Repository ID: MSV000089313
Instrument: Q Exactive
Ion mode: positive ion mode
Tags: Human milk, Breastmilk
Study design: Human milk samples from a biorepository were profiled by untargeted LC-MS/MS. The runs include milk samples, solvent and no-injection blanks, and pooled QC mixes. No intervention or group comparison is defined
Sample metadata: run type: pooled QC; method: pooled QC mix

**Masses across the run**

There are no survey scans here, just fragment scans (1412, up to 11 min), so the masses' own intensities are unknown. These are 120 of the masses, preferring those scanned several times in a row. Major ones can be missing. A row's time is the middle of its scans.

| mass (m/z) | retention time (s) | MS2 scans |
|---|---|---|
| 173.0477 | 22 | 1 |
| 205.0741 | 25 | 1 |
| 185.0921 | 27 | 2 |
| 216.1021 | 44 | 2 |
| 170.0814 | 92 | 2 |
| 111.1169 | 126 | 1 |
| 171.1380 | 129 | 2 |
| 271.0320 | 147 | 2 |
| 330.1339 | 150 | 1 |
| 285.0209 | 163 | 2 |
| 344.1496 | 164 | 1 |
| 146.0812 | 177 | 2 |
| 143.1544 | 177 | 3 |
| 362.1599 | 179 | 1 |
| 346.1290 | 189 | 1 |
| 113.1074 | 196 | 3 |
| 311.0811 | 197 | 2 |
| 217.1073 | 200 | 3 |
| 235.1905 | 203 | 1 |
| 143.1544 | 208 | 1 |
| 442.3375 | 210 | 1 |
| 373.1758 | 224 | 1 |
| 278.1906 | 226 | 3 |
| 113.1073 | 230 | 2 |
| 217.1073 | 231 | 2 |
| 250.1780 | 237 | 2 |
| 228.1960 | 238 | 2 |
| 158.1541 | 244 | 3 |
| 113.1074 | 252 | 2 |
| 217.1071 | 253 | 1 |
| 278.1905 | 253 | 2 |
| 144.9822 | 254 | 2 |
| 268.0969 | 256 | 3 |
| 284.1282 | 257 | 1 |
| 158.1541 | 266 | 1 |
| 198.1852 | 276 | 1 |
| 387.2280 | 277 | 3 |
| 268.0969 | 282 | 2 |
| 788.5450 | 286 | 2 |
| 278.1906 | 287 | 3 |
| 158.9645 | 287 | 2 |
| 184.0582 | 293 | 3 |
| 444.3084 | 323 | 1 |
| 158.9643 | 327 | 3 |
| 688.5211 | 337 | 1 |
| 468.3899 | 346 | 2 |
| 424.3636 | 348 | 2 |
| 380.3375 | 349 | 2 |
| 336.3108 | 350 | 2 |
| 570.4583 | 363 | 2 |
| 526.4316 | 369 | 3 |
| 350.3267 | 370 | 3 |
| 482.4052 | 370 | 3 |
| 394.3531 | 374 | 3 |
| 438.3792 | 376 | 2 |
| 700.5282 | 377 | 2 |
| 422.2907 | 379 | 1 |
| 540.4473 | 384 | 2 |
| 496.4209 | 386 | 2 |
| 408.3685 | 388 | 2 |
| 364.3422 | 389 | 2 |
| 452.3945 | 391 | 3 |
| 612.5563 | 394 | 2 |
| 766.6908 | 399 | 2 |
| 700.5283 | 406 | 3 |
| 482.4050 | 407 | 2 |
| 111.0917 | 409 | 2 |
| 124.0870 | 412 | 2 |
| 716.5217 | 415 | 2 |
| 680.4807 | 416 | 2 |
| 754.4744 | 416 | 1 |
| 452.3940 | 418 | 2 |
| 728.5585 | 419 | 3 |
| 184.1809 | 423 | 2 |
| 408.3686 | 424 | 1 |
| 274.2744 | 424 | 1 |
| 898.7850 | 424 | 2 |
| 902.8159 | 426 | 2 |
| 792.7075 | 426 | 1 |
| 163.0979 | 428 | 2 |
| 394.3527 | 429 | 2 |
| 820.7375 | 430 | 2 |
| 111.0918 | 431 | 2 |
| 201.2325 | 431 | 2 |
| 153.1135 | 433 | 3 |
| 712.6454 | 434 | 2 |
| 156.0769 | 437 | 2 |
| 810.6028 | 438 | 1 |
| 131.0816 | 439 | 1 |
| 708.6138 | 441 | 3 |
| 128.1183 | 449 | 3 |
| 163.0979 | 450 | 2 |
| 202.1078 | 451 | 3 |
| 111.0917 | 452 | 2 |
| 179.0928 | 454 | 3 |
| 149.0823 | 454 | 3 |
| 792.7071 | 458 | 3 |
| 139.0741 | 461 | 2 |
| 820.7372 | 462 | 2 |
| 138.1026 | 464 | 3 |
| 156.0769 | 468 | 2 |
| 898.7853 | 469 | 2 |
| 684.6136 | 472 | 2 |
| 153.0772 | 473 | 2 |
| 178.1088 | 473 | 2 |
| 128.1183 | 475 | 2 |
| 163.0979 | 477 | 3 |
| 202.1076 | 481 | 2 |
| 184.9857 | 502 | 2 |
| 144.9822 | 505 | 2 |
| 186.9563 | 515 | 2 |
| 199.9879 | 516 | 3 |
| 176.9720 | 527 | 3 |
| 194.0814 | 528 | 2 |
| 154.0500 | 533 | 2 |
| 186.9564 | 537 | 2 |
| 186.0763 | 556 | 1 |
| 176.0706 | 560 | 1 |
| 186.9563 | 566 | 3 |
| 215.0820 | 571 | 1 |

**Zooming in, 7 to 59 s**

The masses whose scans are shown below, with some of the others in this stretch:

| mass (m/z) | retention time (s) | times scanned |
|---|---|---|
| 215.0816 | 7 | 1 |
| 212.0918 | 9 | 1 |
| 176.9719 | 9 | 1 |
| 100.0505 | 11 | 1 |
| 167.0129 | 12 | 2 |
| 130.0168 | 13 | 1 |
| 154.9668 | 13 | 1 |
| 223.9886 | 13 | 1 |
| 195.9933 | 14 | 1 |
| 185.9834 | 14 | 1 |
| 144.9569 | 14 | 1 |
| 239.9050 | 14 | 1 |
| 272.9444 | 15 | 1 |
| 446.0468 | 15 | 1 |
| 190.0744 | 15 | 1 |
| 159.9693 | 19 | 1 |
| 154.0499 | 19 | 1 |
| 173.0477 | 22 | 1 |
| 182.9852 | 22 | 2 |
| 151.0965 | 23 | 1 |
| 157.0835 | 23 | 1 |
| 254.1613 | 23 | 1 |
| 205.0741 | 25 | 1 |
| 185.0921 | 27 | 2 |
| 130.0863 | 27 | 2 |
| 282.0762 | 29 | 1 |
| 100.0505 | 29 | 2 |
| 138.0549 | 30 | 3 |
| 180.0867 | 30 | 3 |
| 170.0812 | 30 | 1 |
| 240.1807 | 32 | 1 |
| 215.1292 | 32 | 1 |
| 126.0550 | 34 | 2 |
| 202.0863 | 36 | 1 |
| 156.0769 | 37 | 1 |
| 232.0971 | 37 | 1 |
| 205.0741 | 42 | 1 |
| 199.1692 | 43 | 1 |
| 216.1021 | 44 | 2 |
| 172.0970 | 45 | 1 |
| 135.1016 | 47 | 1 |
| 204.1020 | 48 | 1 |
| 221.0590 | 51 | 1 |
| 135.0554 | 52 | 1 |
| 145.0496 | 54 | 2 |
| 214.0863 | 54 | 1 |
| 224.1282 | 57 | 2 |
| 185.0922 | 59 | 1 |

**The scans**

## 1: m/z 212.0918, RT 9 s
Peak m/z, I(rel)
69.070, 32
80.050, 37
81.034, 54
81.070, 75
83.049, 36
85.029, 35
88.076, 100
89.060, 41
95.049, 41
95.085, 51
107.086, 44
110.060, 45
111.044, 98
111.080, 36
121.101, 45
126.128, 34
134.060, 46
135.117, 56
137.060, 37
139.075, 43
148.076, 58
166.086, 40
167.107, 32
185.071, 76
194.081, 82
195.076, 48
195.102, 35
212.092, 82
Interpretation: Likely formula C10H13NO4 ([M+H]+, ion C10H14NO4+).
Assigned peaks: 212.092 C10H14NO4+ (precursor); 194.081 C10H12NO3+; 166.086 C9H12NO2+; 148.076 C9H10NO+; 139.075 C8H11O2+; 137.060 C8H9O2+; 134.060 C8H8NO+; 121.101 C9H13+; 111.080 C7H11O+; 111.044 C6H7O2+; 110.060 C6H8NO+; 107.086 C8H11+; 95.085 C7H11+; 95.049 C6H7O+; 89.060 C4H9O2+; 88.076 C4H10NO+; 85.029 C4H5O2+; 83.049 C5H7O+; 81.070 C6H9+; 81.034 C5H5O+; 80.050 C5H6N+; 69.070 C5H9+

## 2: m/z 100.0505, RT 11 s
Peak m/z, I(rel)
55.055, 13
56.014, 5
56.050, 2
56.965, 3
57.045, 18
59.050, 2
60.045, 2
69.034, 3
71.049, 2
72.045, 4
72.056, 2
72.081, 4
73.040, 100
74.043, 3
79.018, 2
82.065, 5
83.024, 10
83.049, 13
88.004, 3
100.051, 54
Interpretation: Likely formula C3H5N3O ([M+H]+, ion C3H6N3O+).
Candidates for C3H5N3O [M+H]+, with the chance of each: cyanomethylurea, N#CCNC(N)=O: 0.13; 5-amino-1H-imidazol-4-ol, Nc1[nH]cnc1O: 0.07; N=C1OC(=N)C1N (in silico): 0.06; 4-amino-1,3-dihydroimidazol-2-one, Nc1c[nH]c(=O)[nH]1: 0.05; 2,5-dihydro-1H-1,3,5-triazin-6-one, O=C1NC=NCN1: 0.05; other: 0.64
Assigned peaks: 100.051 C3H6N3O+ (precursor); 83.024 C3H3N2O+; 73.040 C2H5N2O+; 57.045 C2H5N2+; 56.014 C2H2NO+

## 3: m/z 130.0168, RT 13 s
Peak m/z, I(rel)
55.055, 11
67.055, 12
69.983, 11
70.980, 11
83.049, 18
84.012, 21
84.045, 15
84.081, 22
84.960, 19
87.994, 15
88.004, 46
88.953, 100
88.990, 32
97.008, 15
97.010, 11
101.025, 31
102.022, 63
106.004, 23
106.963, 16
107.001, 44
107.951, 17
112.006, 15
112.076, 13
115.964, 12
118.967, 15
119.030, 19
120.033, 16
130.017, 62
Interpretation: Mass differences fit H2O to 112.006, CO to 102.022, C2H7N to 84.960, CH2O2 to 84.012. By mass alone: 83.049 C5H7O+, 67.055 C5H7+.

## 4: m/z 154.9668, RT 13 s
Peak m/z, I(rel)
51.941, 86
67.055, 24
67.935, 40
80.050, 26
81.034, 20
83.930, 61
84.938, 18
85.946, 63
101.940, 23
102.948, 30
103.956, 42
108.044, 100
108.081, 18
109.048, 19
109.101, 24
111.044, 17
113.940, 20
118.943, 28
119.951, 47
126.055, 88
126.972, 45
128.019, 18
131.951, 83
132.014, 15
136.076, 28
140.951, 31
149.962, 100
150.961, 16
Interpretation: Reads as inorganic or metal-containing ion.

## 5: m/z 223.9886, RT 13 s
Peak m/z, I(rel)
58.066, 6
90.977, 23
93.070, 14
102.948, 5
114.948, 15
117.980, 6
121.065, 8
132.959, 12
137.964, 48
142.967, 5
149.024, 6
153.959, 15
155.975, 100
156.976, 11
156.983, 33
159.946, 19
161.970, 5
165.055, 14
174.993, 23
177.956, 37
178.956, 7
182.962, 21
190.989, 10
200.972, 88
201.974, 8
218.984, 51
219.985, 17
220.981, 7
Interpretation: Reads as inorganic or metal-containing ion.

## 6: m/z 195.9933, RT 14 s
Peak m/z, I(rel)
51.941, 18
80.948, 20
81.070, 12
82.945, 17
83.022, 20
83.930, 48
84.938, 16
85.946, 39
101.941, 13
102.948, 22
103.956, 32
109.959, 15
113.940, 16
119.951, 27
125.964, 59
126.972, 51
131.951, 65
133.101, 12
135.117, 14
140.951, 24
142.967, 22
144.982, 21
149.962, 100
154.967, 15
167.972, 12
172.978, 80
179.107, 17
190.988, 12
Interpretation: Reads as inorganic or metal-containing ion.

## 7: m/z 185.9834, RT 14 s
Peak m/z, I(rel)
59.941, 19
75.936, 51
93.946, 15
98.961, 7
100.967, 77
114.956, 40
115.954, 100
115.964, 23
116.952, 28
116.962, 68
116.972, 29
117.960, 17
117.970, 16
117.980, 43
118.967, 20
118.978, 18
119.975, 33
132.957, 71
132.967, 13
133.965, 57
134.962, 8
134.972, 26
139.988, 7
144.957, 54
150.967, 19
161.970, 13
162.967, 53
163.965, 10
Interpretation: Reads as inorganic or metal-containing ion.

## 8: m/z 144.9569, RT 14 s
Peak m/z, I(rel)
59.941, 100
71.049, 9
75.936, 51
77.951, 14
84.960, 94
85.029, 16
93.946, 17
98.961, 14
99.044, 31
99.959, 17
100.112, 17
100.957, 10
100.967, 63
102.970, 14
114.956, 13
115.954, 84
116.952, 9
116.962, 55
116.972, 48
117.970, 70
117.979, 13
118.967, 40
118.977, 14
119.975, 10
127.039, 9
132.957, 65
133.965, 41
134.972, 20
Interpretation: Reads as inorganic or metal-containing ion.

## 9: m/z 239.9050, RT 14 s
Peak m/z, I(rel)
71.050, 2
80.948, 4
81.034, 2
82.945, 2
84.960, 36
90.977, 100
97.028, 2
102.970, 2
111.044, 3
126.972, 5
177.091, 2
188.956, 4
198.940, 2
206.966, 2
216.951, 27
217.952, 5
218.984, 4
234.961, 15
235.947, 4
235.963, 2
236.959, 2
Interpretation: Reads as inorganic or metal-containing ion.

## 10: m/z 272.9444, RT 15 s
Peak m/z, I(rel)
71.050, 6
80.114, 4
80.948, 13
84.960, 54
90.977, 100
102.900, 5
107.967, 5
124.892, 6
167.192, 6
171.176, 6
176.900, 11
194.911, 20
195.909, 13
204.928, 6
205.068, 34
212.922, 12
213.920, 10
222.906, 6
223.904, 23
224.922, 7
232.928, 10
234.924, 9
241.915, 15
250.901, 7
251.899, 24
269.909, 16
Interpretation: Reads as inorganic or metal-containing ion.

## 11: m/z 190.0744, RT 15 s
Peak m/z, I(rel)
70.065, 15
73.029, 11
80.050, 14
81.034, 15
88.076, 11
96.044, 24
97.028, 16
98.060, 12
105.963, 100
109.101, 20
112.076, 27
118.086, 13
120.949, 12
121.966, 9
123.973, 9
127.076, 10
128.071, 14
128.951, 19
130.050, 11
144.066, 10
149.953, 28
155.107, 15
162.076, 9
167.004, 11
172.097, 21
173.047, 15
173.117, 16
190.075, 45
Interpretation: Mass differences fit NH3 to 173.047. By mass alone: 155.107 C9H15O2+, 127.076 C7H11O2+, 112.076 C6H10NO+, 98.060 C5H8NO+, 96.044 C5H6NO+, 88.076 C4H10NO+, 81.034 C5H5O+, 80.050 C5H6N+, 70.065 C4H8N+.

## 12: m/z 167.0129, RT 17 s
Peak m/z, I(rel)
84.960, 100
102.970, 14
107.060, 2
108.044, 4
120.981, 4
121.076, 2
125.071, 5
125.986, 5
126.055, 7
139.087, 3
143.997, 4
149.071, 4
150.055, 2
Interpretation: Reads as calcium adduct ion (CaC5H7N2O2+).

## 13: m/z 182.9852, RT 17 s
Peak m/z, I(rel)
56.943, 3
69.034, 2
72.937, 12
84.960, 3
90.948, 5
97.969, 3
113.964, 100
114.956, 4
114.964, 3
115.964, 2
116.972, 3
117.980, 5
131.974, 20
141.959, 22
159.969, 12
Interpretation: Reads as inorganic or metal-containing ion.

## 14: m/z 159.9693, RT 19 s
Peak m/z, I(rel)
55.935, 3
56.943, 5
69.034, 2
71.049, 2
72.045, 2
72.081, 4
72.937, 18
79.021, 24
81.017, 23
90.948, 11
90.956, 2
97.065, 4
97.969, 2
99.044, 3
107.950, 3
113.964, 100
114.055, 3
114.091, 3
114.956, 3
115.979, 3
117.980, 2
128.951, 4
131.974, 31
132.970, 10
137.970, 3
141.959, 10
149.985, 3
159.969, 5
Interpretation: Reads as inorganic or metal-containing ion.

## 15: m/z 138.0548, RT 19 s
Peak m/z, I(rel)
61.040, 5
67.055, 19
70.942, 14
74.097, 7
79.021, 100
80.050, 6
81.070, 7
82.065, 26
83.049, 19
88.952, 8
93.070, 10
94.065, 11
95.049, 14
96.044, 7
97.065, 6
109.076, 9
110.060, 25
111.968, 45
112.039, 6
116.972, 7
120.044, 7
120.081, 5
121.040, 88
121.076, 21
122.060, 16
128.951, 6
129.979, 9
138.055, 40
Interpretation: Ion formula probably C7H8NO2+. A better scan would help confirm this. Much of the strong signal is not assigned to this ion.

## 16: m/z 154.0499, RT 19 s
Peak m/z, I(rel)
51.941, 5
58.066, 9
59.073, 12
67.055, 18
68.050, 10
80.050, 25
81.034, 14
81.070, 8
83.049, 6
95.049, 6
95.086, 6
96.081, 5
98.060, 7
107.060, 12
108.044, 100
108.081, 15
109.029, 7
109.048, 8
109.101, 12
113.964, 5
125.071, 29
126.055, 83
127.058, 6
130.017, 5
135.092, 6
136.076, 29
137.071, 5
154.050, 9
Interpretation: Likely formula C7H7NO3 ([M+H]+, ion C7H8NO3+).
Assigned peaks: 154.050 C7H8NO3+ (precursor); 126.055 C6H8NO2+; 109.029 C6H5O2+; 108.044 C6H6NO+; 98.060 C5H8NO+; 95.049 C6H7O+; 83.049 C5H7O+; 81.034 C5H5O+; 80.050 C5H6N+; 68.050 C4H6N+; 67.055 C5H7+

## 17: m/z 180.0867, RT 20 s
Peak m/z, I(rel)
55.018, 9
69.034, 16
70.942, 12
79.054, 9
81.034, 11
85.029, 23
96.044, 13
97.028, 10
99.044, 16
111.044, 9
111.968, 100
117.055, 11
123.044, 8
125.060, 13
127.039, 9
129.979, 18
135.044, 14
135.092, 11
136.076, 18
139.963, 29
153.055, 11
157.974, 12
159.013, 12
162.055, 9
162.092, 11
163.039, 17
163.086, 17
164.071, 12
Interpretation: Ion formula probably C6H14NO5+. Much of the strong signal is not assigned to this ion.

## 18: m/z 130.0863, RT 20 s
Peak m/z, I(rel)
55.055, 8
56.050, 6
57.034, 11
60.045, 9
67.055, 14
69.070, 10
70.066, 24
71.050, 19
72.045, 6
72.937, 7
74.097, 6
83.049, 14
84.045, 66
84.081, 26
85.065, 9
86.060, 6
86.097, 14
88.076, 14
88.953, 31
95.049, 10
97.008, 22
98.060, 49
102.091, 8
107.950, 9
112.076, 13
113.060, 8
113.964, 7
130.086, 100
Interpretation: Likely formula C6H11NO2 ([M+H]+, ion C6H12NO2+).
Assigned peaks: 130.086 C6H12NO2+ (precursor); 113.060 C6H9O2+; 112.076 C6H10NO+; 102.091 C5H12NO+; 98.060 C5H8NO+; 95.049 C6H7O+; 88.076 C4H10NO+; 86.097 C5H12N+; 86.060 C4H8NO+; 85.065 C5H9O+; 84.081 C5H10N+; 84.045 C4H6NO+; 83.049 C5H7O+; 74.097 C4H12N+; 72.045 C3H6NO+; 71.050 C4H7O+; 70.066 C4H8N+; 69.070 C5H9+; 67.055 C5H7+; 60.045 C2H6NO+; 57.034 C3H5O+; 56.050 C3H6N+; 55.055 C4H7+

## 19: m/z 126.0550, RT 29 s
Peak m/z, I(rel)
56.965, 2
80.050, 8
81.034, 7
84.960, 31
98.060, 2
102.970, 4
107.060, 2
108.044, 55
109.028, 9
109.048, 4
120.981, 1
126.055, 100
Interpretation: Likely formula C6H7NO2 ([M+H]+, ion C6H8NO2+).
Candidates for C6H7NO2 [M+H]+, with the chance of each: 4-aminobenzene-1,3-diol, Nc1ccc(O)cc1O: 0.11; 4-Aminocatechol, Nc1ccc(O)c(O)c1: 0.11; 3-aminobenzene-1,2-diol, Nc1cccc(O)c1O: 0.07; 2-aminobenzene-1,3-diol, Nc1c(O)cccc1O: 0.05; aminohydroquinone, Nc1cc(O)ccc1O: 0.04; other: 0.62
Assigned peaks: 126.055 C6H8NO2+ (precursor); 109.028 C6H5O2+; 108.044 C6H6NO+; 81.034 C5H5O+; 80.050 C5H6N+

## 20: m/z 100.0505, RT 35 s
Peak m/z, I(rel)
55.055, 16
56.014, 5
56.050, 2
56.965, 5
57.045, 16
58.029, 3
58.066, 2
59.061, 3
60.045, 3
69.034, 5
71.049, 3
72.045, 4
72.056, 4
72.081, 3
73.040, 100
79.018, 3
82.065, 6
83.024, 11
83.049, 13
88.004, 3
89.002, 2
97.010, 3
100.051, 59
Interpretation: Likely formula C3H5N3O ([M+H]+, ion C3H6N3O+).
Candidates for C3H5N3O [M+H]+, with the chance of each: cyanomethylurea, N#CCNC(N)=O: 0.13; 5-amino-1H-imidazol-4-ol, Nc1[nH]cnc1O: 0.07; N=C1OC(=N)C1N (in silico): 0.06; 4-amino-1,3-dihydroimidazol-2-one, Nc1c[nH]c(=O)[nH]1: 0.05; 2,5-dihydro-1H-1,3,5-triazin-6-one, O=C1NC=NCN1: 0.05; other: 0.64
Assigned peaks: 100.051 C3H6N3O+ (precursor); 83.024 C3H3N2O+; 73.040 C2H5N2O+; 57.045 C2H5N2+; 56.014 C2H2NO+

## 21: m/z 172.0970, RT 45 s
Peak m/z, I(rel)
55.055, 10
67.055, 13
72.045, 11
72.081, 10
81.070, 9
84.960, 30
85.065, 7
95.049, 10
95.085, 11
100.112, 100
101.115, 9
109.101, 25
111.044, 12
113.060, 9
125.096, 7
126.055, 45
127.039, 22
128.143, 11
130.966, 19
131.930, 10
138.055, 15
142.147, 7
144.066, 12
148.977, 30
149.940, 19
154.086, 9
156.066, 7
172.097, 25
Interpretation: Ion formula C8H14NO3+; adduct and structure open.
Assigned peaks: 172.097 C8H14NO3+ (precursor); 156.066 C7H10NO3+; 154.086 C8H12NO2+; 144.066 C6H10NO3+; 138.055 C7H8NO2+; 127.039 C6H7O3+; 126.055 C6H8NO2+; 113.060 C6H9O2+; 111.044 C6H7O2+; 100.112 C6H14N+; 95.085 C7H11+; 95.049 C6H7O+; 85.065 C5H9O+; 81.070 C6H9+; 72.081 C4H10N+; 72.045 C3H6NO+; 67.055 C5H7+; 55.055 C4H7+

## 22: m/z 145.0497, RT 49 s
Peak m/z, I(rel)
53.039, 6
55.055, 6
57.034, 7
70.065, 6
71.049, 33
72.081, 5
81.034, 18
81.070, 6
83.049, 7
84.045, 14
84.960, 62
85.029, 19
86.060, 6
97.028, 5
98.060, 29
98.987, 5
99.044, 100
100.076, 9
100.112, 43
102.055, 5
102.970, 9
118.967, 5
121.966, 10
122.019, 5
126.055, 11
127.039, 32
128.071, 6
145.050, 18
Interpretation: Ion formula C6H9O4+; adduct and structure open.
Assigned peaks: 145.050 C6H9O4+ (precursor); 127.039 C6H7O3+; 99.044 C5H7O2+; 97.028 C5H5O2+; 85.029 C4H5O2+; 83.049 C5H7O+; 81.034 C5H5O+; 71.049 C4H7O+; 57.034 C3H5O+; 55.055 C4H7+; 53.039 C4H5+

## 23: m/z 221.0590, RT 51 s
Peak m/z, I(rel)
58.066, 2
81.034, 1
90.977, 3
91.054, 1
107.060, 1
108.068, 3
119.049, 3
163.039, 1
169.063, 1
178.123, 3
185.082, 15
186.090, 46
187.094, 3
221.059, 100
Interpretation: Likely formula C10H9ClN4 ([M+H]+, ion C10H10ClN4+).
Candidates for C10H9ClN4 [M+H]+, with the chance of each: 4-N-(5-chloropyrimidin-2-yl)benzene-1,4-diamine, Nc1ccc(Nc2ncc(Cl)cn2)cc1: 0.27; Nc1ccc(Nc2nccc(Cl)n2)cc1 (in silico): 0.12; 4-N-(6-chloropyridazin-3-yl)benzene-1,4-diamine, Nc1ccc(Nc2ccc(Cl)nn2)cc1: 0.03; other: 0.58
Assigned peaks: 221.059 C10H10ClN4+ (precursor); 186.090 C10H10N4+•; 185.082 C10H9N4+

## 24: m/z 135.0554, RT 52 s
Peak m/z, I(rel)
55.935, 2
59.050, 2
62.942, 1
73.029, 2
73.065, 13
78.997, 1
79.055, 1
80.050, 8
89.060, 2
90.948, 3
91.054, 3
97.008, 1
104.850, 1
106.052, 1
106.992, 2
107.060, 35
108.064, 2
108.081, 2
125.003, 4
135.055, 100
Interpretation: Ion formula C7H7N2O+; adduct and structure open.
Assigned peaks: 135.055 C7H7N2O+ (precursor); 107.060 C6H7N2+; 80.050 C5H6N+

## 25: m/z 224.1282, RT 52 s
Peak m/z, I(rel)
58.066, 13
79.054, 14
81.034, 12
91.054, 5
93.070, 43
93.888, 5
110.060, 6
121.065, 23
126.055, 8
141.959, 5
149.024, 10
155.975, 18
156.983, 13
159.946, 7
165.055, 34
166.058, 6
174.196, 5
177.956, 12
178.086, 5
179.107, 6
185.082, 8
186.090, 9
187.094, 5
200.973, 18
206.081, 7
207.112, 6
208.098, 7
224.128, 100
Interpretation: Ion formula C12H18NO3+; adduct and structure open.
Assigned peaks: 224.128 C12H18NO3+ (precursor); 208.098 C11H14NO3+; 179.107 C11H15O2+; 178.086 C10H12NO2+; 165.055 C9H9O3+; 126.055 C6H8NO2+; 121.065 C8H9O+; 110.060 C6H8NO+; 93.070 C7H9+; 91.054 C7H7+; 81.034 C5H5O+; 79.054 C6H7+; 58.066 C3H8N+

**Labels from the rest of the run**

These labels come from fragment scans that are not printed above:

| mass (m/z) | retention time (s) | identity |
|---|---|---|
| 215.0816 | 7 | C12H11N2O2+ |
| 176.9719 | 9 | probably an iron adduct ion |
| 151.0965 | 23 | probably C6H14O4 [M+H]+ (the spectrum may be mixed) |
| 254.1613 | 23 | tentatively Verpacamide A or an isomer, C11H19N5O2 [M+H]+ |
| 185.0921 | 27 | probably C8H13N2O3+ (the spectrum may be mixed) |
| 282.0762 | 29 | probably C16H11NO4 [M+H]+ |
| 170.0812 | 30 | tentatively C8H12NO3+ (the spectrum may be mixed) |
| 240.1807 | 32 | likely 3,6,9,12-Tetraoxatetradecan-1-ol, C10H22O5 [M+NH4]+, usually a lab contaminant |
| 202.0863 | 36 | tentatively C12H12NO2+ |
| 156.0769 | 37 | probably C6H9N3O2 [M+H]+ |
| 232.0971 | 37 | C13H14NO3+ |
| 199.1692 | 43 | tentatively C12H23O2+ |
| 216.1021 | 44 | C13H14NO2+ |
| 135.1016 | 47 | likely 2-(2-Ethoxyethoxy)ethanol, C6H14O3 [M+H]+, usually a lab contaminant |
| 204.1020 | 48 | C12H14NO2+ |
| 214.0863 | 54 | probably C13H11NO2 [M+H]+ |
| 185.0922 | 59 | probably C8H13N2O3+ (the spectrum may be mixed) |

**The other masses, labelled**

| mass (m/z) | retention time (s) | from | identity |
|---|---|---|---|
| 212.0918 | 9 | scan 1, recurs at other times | probably C10H13NO4 [M+H]+ (perhaps background, or a peak's tail) |
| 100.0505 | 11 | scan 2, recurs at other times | probably C3H5N3O [M+H]+ (perhaps background, or a peak's tail) |
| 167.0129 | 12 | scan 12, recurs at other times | probably a calcium adduct ion (perhaps background, or a peak's tail) |
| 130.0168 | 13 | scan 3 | not assigned |
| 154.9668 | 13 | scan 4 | probably an inorganic or metal-containing ion |
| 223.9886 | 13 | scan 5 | probably an inorganic or metal-containing ion |
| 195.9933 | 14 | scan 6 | probably an inorganic or metal-containing ion |
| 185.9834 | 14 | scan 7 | probably an inorganic or metal-containing ion |
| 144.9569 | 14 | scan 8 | probably an inorganic or metal-containing ion |
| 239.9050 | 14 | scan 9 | probably an inorganic or metal-containing ion |
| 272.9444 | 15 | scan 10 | probably an inorganic or metal-containing ion |
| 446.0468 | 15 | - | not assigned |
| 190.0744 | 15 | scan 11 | not assigned |
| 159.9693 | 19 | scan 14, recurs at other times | probably an inorganic or metal-containing ion (perhaps background, or a peak's tail) |
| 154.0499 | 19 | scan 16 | probably C7H7NO3 [M+H]+ |
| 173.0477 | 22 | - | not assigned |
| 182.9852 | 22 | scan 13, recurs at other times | probably an inorganic or metal-containing ion (perhaps background, or a peak's tail) |
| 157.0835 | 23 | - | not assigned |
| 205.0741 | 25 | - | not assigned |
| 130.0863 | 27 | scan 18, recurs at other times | probably C6H11NO2 [M+H]+ (perhaps background, or a peak's tail) |
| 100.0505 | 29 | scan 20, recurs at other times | probably C3H5N3O [M+H]+ (perhaps background, or a peak's tail) |
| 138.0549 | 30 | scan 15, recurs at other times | tentatively C7H8NO2+ (the spectrum may be mixed) (perhaps background, or a peak's tail) |
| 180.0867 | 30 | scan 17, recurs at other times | tentatively C6H14NO5+ (the spectrum may be mixed) (perhaps background, or a peak's tail) |
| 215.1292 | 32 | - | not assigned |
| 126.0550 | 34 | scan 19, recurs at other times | probably C6H7NO2 [M+H]+ (perhaps background, or a peak's tail) |
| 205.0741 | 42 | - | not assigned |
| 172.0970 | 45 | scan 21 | C8H14NO3+ |
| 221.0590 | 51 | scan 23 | probably C10H9ClN4 [M+H]+ |
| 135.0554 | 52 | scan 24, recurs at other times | C7H7N2O+ (perhaps background, or a peak's tail) |
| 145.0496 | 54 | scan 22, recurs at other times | C6H9O4+ (perhaps background, or a peak's tail) |
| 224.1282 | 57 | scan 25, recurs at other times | C12H18NO3+ (perhaps background, or a peak's tail) |